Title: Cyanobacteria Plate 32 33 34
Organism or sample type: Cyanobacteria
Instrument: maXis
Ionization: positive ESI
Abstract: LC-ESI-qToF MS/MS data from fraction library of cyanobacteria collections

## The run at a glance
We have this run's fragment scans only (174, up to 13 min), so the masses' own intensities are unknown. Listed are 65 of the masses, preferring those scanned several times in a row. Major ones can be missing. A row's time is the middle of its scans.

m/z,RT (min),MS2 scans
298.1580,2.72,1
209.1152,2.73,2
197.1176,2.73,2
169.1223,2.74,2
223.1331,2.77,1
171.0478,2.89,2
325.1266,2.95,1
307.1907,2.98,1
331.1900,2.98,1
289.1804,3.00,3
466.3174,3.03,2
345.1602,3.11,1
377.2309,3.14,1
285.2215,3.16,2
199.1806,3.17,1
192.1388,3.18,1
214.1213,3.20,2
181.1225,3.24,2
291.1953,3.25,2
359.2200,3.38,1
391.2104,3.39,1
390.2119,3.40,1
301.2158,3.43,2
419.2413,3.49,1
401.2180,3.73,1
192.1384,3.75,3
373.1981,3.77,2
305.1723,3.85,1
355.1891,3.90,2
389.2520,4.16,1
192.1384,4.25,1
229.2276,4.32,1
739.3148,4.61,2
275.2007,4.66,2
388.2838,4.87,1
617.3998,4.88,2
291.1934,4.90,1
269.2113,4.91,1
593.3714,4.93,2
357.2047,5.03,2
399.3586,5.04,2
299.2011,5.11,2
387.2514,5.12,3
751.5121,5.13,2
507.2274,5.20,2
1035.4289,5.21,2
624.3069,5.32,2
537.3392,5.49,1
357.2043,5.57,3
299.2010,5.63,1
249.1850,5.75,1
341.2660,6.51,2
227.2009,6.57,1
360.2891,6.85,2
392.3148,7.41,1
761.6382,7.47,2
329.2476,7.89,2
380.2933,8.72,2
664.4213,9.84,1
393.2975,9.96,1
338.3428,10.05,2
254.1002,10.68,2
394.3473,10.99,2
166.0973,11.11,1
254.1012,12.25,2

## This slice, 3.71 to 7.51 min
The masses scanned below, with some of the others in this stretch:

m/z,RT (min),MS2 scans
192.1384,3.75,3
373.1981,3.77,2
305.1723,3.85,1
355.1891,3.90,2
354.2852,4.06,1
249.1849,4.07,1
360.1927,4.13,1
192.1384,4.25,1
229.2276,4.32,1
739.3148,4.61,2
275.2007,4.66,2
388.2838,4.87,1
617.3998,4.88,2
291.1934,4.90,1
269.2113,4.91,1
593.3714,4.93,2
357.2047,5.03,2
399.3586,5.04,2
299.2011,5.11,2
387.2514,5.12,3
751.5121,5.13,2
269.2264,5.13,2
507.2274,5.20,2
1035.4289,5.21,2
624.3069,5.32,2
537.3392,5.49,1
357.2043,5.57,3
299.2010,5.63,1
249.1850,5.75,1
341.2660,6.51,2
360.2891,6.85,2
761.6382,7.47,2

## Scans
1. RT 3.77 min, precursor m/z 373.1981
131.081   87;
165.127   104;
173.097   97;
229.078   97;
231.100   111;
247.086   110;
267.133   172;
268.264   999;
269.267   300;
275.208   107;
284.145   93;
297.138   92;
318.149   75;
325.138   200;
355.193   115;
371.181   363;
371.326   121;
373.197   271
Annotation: Peaks explained: 231.100 C12H16NaO3+, 165.127 C11H17O+. Best ion formula, uncertain: C20H30NaO5+. Much of the strong signal is not assigned to this ion.

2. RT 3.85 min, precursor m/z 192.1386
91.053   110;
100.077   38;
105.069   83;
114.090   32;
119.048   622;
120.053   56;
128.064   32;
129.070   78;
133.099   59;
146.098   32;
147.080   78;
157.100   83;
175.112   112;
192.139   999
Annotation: The ion is C12H18NO+. Class: Benzene and substituted derivatives.

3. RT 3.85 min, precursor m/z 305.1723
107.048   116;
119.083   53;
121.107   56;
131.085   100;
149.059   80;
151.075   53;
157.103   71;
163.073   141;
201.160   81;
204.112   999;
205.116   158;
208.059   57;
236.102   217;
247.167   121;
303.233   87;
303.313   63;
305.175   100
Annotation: No formula scored well. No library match.

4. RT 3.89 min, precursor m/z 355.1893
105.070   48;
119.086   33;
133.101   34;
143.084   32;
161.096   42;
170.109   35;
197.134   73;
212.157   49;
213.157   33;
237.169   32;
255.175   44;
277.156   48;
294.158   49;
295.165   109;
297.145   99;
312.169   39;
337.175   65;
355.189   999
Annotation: Best ion formula, uncertain: C20H28NaO4+.

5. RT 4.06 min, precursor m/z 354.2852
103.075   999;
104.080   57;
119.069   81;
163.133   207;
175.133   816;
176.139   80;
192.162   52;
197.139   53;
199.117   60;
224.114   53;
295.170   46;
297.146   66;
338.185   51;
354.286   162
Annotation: Low-mass fragments fit 163.133 C8H19O3+, 119.069 C5H11O3+. No formula scored well. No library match.

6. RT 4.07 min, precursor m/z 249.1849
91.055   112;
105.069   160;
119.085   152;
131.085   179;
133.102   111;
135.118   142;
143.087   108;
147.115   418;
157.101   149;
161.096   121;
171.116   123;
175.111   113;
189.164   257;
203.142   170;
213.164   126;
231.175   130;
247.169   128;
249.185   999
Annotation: Neutral losses: H2O to 231.175, 2 H2O to 213.164, C2H6O to 203.142, C2H4O2 to 189.164. Fragments: 189.164 C14H21+, 131.085 C10H11+. The ion is C16H25O2+.

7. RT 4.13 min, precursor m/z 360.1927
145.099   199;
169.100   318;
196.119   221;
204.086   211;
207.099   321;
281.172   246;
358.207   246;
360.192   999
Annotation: The ion is C22H27NNaO2+. This ion alone may not settle the call.

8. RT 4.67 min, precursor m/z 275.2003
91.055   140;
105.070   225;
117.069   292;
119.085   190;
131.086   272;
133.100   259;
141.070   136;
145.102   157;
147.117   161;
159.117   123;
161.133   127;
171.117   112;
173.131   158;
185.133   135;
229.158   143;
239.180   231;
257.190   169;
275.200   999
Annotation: Assigned ions: 133.100 C10H13+, 131.086 C10H11+, 117.069 C9H9+. The ion is C18H27O2+.

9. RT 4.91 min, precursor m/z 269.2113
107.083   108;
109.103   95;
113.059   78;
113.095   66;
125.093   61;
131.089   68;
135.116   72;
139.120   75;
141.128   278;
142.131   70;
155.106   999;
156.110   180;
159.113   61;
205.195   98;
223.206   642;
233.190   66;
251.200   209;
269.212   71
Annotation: The ion is C16H29O3+.

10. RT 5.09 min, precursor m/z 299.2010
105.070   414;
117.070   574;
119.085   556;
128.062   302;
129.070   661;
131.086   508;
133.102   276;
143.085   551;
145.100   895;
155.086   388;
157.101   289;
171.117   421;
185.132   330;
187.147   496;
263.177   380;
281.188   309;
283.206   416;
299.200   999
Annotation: The ion is C20H27O2+.

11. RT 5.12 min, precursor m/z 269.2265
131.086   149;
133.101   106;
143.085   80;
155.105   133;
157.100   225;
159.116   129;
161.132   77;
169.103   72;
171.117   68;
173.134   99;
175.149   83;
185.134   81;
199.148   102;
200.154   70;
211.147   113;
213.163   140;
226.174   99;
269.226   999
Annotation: Neutral losses: C4H8 to 213.163. Peaks explained: 213.163 C16H21+, 211.147 C16H19+, 159.116 C12H15+, 157.100 C12H13+, 133.101 C10H13+, 131.086 C10H11+. Best ion formula, uncertain: C20H29+.

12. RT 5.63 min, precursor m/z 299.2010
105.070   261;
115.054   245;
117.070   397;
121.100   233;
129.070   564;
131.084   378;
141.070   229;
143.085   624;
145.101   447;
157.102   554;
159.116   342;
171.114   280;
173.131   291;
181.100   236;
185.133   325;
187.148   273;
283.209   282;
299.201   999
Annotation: The ion is C20H27O2+.

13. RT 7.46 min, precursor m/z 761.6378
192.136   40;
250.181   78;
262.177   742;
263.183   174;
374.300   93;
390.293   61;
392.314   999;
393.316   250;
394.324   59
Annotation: Best ion formula, uncertain: C44H86N2NaO6+. A better scan would help confirm this.

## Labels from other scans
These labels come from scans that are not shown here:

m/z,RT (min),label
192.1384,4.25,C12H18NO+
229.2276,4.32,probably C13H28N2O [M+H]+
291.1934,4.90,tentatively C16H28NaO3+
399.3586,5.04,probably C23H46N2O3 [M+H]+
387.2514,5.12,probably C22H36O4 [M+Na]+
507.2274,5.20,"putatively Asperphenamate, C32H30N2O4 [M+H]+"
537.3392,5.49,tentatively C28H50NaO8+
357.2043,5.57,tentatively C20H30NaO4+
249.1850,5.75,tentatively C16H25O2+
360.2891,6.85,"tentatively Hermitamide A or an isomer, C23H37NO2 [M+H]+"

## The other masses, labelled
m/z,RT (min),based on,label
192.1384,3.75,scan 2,C12H18NO+
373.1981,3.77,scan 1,tentatively C20H30NaO5+ (the spectrum may be mixed)
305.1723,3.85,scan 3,unlabelled
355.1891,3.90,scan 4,tentatively C20H28NaO4+
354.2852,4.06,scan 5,unlabelled
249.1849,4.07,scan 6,C16H25O2+
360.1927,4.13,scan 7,probably C22H27NNaO2+
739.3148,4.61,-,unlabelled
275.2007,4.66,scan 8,C18H27O2+
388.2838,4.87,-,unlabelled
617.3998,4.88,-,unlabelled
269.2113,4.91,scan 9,C16H29O3+
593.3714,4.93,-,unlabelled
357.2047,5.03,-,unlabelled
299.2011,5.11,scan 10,C20H27O2+
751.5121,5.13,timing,probably [2M+Na]+ of the molecule that gives 387.2514 (C22H36O4)
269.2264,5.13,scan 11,tentatively C20H29+
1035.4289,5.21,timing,probably [2M+Na]+ of the molecule that gives 507.2274 (putatively Asperphenamate)
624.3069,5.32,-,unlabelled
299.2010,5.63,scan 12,C20H27O2+
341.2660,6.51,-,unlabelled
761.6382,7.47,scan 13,tentatively C44H86N2NaO6+

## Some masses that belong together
- At 5.12 min, 2 masses probably come from one molecule, C22H36O4: 387.2514 [M+Na]+ and 751.5121 [2M+Na]+.
- At 5.20 min, 2 masses probably come from one molecule, putatively Asperphenamate (C32H30N2O4): 507.2274 [M+H]+ and 1035.4289 [2M+Na]+.